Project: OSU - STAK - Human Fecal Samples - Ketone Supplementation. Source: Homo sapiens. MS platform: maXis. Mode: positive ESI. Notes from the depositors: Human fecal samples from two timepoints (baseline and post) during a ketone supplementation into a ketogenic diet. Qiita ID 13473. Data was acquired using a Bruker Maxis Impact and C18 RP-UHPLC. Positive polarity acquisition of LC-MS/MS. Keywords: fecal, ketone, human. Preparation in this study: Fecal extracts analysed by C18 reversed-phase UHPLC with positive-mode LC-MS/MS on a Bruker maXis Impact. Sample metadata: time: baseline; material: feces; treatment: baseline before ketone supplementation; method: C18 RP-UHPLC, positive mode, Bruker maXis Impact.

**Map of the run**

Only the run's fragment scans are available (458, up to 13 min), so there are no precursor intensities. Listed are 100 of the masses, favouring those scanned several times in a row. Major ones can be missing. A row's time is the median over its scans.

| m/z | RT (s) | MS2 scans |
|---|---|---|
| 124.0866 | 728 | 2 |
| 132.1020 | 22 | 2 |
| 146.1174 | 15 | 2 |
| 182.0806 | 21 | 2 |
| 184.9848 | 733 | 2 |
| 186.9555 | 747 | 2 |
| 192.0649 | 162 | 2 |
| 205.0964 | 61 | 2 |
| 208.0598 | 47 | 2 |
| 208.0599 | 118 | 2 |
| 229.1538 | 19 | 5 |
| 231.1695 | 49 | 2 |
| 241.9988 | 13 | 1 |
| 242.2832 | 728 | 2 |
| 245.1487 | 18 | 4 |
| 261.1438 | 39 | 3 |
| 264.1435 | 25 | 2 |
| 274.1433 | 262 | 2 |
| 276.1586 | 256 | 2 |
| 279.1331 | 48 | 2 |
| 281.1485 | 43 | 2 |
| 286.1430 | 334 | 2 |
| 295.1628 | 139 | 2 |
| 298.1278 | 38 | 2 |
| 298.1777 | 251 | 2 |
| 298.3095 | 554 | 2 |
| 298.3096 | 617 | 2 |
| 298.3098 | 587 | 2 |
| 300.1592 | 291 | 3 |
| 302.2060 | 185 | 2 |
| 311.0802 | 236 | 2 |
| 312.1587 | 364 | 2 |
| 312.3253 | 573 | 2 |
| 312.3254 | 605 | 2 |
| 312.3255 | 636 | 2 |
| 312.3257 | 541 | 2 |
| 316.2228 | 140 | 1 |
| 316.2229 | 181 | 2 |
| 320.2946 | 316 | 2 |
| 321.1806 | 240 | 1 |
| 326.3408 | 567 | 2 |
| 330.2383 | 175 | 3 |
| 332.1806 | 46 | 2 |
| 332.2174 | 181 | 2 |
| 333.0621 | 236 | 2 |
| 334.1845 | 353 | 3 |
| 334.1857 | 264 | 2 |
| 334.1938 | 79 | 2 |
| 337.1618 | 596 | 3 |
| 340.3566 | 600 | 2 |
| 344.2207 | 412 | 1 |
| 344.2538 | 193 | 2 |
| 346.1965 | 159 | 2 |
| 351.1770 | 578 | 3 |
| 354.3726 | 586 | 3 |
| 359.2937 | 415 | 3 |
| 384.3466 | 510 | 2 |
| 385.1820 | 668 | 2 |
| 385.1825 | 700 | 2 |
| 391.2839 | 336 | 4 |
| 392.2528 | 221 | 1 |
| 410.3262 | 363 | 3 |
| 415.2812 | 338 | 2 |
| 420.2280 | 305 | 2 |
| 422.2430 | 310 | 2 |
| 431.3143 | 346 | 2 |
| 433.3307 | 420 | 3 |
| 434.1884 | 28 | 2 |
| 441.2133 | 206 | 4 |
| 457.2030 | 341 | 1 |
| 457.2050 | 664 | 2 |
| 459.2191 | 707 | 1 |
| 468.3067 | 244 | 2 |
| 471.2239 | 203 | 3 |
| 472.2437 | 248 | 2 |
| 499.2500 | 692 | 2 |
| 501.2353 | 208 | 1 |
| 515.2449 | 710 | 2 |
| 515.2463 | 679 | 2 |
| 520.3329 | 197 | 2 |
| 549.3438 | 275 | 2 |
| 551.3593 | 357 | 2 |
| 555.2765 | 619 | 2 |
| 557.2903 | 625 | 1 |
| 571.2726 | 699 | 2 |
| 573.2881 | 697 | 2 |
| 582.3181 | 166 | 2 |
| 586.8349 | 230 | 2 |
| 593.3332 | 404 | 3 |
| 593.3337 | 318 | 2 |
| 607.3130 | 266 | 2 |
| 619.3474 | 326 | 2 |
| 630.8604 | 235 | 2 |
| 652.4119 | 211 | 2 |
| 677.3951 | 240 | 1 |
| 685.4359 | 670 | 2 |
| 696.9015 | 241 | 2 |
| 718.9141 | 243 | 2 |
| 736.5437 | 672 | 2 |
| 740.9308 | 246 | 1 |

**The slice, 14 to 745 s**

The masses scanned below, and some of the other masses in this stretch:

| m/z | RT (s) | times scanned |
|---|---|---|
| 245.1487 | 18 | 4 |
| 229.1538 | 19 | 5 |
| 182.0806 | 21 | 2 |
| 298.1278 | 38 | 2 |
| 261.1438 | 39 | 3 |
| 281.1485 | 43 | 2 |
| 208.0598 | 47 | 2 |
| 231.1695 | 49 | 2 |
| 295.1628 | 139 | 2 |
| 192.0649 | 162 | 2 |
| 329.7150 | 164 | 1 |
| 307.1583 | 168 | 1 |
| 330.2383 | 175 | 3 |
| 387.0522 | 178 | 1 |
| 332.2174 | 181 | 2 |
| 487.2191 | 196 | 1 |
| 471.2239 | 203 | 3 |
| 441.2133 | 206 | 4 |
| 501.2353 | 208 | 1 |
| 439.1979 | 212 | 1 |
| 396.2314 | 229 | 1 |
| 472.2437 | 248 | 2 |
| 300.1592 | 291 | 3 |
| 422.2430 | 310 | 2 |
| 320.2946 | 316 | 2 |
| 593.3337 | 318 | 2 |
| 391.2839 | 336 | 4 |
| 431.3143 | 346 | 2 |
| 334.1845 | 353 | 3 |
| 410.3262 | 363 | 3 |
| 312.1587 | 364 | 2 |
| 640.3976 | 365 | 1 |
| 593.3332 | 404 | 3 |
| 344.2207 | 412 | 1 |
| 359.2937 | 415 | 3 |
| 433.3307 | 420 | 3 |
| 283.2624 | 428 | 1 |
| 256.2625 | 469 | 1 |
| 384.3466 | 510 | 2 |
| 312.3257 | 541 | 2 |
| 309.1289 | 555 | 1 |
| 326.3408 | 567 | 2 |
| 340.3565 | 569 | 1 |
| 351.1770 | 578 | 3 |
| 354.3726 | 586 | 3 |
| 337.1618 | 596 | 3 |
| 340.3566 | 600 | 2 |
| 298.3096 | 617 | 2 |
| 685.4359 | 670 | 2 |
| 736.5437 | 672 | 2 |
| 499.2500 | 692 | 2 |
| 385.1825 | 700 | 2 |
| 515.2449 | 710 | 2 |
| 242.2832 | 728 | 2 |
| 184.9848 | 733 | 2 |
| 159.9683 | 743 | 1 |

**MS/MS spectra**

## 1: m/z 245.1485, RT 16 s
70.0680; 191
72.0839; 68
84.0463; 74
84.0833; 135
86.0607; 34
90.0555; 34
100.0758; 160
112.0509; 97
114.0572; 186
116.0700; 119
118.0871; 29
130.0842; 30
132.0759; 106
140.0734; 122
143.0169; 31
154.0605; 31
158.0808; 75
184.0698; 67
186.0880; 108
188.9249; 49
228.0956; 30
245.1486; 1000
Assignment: Small ions: 116.0700 C5H10NO2+, 100.0758 C5H10NO+, 90.0555 C3H8NO2+, 86.0607 C4H8NO+. Formula: undetermined. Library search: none.

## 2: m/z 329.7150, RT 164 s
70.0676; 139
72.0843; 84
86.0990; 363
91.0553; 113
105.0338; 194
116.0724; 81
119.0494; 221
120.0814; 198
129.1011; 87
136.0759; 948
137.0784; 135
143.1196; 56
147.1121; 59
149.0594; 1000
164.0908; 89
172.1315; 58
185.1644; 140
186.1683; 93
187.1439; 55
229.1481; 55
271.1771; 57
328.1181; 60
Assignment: Small ions: 120.0814 C8H10N+. Possible markers: 120.0814 (phenylalanine immonium). Formula: undetermined. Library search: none.

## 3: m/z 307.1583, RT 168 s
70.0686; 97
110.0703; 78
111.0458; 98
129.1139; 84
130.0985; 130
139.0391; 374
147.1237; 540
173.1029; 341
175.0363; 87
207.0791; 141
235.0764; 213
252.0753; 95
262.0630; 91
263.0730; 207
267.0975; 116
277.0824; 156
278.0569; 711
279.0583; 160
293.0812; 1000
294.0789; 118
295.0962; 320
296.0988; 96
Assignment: Reads as metal adduct ion.

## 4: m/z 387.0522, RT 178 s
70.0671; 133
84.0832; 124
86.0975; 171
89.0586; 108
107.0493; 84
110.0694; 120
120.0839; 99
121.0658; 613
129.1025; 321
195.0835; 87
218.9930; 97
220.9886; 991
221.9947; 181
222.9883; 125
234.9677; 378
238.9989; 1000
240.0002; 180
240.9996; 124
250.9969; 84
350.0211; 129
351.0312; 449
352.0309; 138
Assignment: Mass differences fit 2 H2O to 351.0312. Small ions: 129.1025 C6H13N2O+, 107.0493 C7H7O+. Formula: undetermined. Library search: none.

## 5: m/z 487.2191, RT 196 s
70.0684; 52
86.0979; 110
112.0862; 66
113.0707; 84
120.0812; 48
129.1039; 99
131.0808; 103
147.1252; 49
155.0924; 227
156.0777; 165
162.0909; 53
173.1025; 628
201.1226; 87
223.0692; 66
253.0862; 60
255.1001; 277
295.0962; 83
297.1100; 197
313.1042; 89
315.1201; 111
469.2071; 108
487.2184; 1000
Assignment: Small ions: 173.1025 C6H13N4O2+, 155.0924 C6H11N4O+, 131.0808 C5H11N2O2+, 120.0812 C8H10N+, 113.0707 C5H9N2O+, 112.0862 C5H10N3+. Formula: undetermined. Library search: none.

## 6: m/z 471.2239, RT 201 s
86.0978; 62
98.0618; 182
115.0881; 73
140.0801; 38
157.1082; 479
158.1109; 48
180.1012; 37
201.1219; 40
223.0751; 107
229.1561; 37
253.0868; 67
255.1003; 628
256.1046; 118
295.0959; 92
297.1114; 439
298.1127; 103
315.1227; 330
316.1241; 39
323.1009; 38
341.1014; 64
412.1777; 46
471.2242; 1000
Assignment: Small ions: 157.1082 C6H13N4O+. Formula: undetermined. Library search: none.

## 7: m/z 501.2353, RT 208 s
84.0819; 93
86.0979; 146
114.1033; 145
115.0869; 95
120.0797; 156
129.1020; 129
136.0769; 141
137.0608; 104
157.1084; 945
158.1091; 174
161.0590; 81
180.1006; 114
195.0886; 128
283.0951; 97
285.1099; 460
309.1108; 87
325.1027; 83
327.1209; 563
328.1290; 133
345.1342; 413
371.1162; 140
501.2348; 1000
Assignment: Small ions: 157.1084 C6H13N4O+, 115.0869 C5H11N2O+. Formula: undetermined. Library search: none.

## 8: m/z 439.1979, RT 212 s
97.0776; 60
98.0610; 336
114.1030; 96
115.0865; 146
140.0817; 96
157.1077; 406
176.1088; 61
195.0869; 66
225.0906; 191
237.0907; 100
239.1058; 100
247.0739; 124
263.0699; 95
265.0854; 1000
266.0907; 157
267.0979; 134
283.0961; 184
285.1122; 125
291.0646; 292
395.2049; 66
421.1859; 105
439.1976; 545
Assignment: Tentatively NC(N)=NCCCCNC(=O)C1c2cc(C=CC(=O)O)ccc2OC1c1ccc(O)cc1 or a related isomer (C23H26N4O5, [M+H]+).
Chance of each structure for C23H26N4O5 [M+H]+: NC(N)=NCCCCNC(=O)C1c2cc(C=CC(=O)O)ccc2OC1c1ccc(O)cc1, p=0.38; NC(N)=NCCCCNC(=O)C=Cc1ccc2c(c1)C(C(=O)O)C(c1ccc(O)cc1)O2, p=0.07; N=C(N)NCCCCNC(=O)C1C(=Cc2ccc(O)cc2)C(=O)OC1c1ccc(O)cc1 (in silico), p=0.03; none of these, p=0.52
Assigned peaks: 114.1030 = C5H12N3+; 115.0865 = C5H11N2O+; 140.0817 = C6H10N3O+; 157.1077 = C6H13N4O+; 195.0869 = C8H11N4O2+; 225.0906 = C15H13O2+; 237.0907 = C16H13O2+; 239.1058 = C16H15O2+; 247.0739 = C15H9N3O+•; 263.0699 = C17H11O3+; 265.0854 = C17H13O3+; 267.0979 = C12H15N2O5+; 283.0961 = C17H15O4+; 285.1122 = C17H17O4+; 291.0646 = C18H11O4+; 421.1859 = C23H25N4O4+ (H2O lost); 439.1976 = C23H27N4O5+ precursor

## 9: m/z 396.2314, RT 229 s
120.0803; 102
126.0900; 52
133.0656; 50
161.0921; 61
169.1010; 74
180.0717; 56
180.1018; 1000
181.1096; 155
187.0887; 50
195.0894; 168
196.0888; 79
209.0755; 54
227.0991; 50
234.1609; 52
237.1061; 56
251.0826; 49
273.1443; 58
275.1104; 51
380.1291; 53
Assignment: Small ions: 169.1010 C13H13+, 161.0921 C6H13N2O3+, 120.0803 C8H10N+. Formula: undetermined. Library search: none.

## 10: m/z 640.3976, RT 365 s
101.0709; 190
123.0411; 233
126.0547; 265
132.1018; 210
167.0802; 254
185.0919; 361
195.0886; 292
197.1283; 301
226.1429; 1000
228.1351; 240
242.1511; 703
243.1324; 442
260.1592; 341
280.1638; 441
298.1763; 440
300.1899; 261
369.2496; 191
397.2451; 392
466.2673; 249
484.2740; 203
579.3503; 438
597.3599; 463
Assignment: Small ions: 132.1018 C6H14NO2+, 101.0709 C4H9N2O+. Formula: undetermined. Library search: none.

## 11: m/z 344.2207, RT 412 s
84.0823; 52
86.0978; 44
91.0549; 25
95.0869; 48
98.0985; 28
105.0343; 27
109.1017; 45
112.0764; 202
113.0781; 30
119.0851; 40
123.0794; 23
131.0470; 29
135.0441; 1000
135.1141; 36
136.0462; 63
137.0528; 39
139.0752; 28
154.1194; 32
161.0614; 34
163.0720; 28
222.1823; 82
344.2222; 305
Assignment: Tentatively Piperolein B, O=C(CCCCCCC=Cc1ccc2c(c1)OCO2)N1CCCCC1 or a related isomer (C21H29NO3, [M+H]+). A better scan would help confirm this.
Chance of each structure for C21H29NO3 [M+H]+: Piperolein B, O=C(CCCCCCC=Cc1ccc2c(c1)OCO2)N1CCCCC1, p=0.38; none of these, p=0.62
Assigned peaks: 109.1017 = C8H13+; 112.0764 = C6H10NO+; 119.0851 = C9H11+; 135.0441 = C8H7O2+; 344.2222 = C21H30NO3+ precursor

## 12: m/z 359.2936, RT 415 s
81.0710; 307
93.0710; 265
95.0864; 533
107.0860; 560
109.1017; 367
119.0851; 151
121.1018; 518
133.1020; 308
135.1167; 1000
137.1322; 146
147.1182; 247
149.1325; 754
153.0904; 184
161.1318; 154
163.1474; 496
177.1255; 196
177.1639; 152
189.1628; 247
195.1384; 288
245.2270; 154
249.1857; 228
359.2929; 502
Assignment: [M+H-H2O]+ of C24H40O3; best candidate, uncertain: Lithocholic acid, CC(CCC(=O)O)C1CCC2C3CCC4CC(O)CCC4(C)C3CCC12C. Likely class: Steroids and steroid derivatives.
Chance of each structure for C24H40O3 [M+H-H2O]+: Lithocholic acid, CC(CCC(=O)O)C1CCC2C3CCC4CC(O)CCC4(C)C3CCC12C, p=0.59; CC(CCC(=O)O)C1CCC2C3CCC4CCCC(O)C4(C)C3CCC12C, p=0.04; 7alpha-Hydroxy-5beta-cholan-24-oic Acid, CC(CCC(=O)O)C1CCC2C3C(O)CC4CCCCC4(C)C3CCC12C, p=0.03; none of these, p=0.34
Assigned peaks: 95.0864 = C7H11+; 107.0860 = C8H11+; 109.1017 = C8H13+; 119.0851 = C9H11+; 121.1018 = C9H13+; 133.1020 = C10H13+; 135.1167 = C10H15+; 137.1322 = C10H17+; 149.1325 = C11H17+; 153.0904 = C9H13O2+; 161.1318 = C12H17+; 163.1474 = C12H19+; 177.1639 = C13H21+; 189.1628 = C14H21+; 195.1384 = C12H19O2+; 245.2270 = C18H29+; 249.1857 = C16H25O2+; 359.2929 = C24H39O2+ precursor

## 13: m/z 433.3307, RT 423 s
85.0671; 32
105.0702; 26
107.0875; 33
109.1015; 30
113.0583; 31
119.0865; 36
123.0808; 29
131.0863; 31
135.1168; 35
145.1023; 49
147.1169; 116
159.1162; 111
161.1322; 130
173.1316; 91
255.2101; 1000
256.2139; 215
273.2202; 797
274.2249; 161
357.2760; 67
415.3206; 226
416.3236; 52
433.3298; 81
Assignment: Tentatively Barbourgenin, CC1C2C(CC3C4CCC5CC(O)CCC5(C)C4CCC32C)OC12CCC(CO)CO2 or a related isomer (C27H44O4, [M+H]+).
Assigned peaks: 147.1169 = C11H15+; 159.1162 = C12H15+; 161.1322 = C12H17+; 173.1316 = C13H17+; 255.2101 = C19H27+; 273.2202 = C19H29O+; 415.3206 = C27H43O3+ (H2O lost); 433.3298 = C27H45O4+ precursor

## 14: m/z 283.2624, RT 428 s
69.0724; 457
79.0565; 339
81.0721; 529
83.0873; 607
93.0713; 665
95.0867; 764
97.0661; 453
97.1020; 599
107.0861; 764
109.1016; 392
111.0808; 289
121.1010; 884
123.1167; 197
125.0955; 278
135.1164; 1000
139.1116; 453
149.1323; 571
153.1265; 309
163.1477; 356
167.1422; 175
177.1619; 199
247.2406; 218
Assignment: The ion is C18H35O2+. A better scan would help confirm this.
Assigned peaks: 97.1020 = C7H13+; 107.0861 = C8H11+; 109.1016 = C8H13+; 111.0808 = C7H11O+; 121.1010 = C9H13+; 123.1167 = C9H15+; 125.0955 = C8H13O+; 135.1164 = C10H15+; 139.1116 = C9H15O+; 149.1323 = C11H17+; 153.1265 = C10H17O+; 167.1422 = C11H19O+

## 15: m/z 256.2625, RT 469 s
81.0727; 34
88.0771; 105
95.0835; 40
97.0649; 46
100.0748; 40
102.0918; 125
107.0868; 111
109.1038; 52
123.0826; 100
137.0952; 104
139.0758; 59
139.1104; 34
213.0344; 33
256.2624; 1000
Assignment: The ion is C16H34NO+. A better scan would help confirm this.

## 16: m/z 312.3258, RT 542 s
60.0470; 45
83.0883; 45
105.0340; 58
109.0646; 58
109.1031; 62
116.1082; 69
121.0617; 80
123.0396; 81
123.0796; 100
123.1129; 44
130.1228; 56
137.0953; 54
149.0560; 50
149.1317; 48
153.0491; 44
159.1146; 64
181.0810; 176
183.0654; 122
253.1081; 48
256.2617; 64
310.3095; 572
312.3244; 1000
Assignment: Tentative composition C20H42NO+.

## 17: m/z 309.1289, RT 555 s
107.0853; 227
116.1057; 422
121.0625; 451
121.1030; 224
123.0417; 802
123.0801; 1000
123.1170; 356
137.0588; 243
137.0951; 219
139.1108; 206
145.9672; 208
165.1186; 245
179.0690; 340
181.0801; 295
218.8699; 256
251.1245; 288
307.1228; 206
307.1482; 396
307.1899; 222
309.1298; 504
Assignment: Tentative composition C11H21N2O8+. This spectrum alone may not be enough to confirm it.

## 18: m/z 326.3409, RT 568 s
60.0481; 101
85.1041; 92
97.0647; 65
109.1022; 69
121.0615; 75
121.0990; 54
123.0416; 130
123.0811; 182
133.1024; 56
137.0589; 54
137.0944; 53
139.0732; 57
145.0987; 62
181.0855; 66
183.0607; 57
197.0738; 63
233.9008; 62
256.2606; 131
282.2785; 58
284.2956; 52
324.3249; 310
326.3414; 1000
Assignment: Tentative composition C21H44NO+.

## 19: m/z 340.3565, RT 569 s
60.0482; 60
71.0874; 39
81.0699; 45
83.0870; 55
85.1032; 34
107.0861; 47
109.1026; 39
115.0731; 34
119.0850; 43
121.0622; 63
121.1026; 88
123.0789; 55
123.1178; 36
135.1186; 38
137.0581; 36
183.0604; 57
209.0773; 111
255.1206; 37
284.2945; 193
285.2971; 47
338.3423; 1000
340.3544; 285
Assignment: Tentative composition C22H46NO+. A better scan would help confirm this.

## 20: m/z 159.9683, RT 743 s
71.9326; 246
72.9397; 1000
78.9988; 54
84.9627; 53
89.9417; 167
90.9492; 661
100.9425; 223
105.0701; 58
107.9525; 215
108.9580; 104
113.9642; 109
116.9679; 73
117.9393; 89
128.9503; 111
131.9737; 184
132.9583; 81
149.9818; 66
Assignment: Reads as inorganic or metal-containing ion.

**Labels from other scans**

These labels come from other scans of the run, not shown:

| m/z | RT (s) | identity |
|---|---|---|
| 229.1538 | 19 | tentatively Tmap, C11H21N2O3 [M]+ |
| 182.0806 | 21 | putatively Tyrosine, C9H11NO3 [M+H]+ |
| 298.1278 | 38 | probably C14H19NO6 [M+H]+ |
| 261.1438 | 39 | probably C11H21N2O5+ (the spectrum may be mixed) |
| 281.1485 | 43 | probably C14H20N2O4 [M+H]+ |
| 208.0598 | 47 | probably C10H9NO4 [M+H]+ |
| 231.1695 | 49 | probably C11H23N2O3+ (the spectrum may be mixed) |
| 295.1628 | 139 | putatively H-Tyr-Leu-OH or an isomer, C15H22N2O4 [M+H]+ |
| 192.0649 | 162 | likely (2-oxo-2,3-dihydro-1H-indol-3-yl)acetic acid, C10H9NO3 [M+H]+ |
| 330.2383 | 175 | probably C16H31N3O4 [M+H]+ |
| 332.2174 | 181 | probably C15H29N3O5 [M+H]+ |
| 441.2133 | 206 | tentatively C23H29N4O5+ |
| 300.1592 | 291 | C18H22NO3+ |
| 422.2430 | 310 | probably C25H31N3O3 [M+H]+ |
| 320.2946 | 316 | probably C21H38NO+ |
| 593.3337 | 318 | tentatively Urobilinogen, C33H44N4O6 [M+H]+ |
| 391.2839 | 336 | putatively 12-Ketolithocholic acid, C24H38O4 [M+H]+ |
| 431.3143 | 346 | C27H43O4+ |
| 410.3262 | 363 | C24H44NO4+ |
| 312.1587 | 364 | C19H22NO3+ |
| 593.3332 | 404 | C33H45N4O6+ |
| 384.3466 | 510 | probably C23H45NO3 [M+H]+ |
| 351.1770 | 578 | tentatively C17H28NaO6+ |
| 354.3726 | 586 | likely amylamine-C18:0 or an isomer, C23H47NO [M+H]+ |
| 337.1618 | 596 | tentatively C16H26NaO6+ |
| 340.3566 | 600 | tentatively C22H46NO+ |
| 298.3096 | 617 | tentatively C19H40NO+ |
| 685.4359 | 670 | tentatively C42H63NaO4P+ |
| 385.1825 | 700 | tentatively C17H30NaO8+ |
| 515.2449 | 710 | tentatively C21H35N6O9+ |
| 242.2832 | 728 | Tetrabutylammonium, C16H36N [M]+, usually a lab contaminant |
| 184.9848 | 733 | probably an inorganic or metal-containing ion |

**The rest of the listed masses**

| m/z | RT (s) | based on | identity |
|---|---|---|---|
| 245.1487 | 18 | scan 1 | not assigned |
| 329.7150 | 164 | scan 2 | not assigned |
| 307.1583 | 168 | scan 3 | probably a metal adduct ion |
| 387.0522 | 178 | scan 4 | not assigned |
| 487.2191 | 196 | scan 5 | not assigned |
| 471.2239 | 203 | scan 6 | not assigned |
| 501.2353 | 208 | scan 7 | not assigned |
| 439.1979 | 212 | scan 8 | tentatively NC(N)=NCCCCNC(=O)C1c2cc(C=CC(=O)O)ccc2OC1c1ccc(O)cc1 or an isomer, C23H26N4O5 [M+H]+ |
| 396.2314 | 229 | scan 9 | not assigned |
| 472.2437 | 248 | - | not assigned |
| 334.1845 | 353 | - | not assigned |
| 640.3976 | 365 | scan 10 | not assigned |
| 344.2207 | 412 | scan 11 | tentatively Piperolein B or an isomer, C21H29NO3 [M+H]+ |
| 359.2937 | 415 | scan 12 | tentatively Lithocholic acid, C24H40O3 [M+H-H2O]+ |
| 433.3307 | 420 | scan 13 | tentatively Barbourgenin or an isomer, C27H44O4 [M+H]+ |
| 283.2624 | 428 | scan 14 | probably C18H35O2+ |
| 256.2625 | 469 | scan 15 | probably C16H34NO+ |
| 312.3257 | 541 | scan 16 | tentatively C20H42NO+ |
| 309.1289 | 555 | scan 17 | tentatively C11H21N2O8+ |
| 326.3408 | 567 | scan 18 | tentatively C21H44NO+ |
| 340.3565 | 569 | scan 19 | tentatively C22H46NO+ |
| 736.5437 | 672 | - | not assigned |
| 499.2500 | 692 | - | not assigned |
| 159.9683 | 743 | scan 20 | probably an inorganic or metal-containing ion |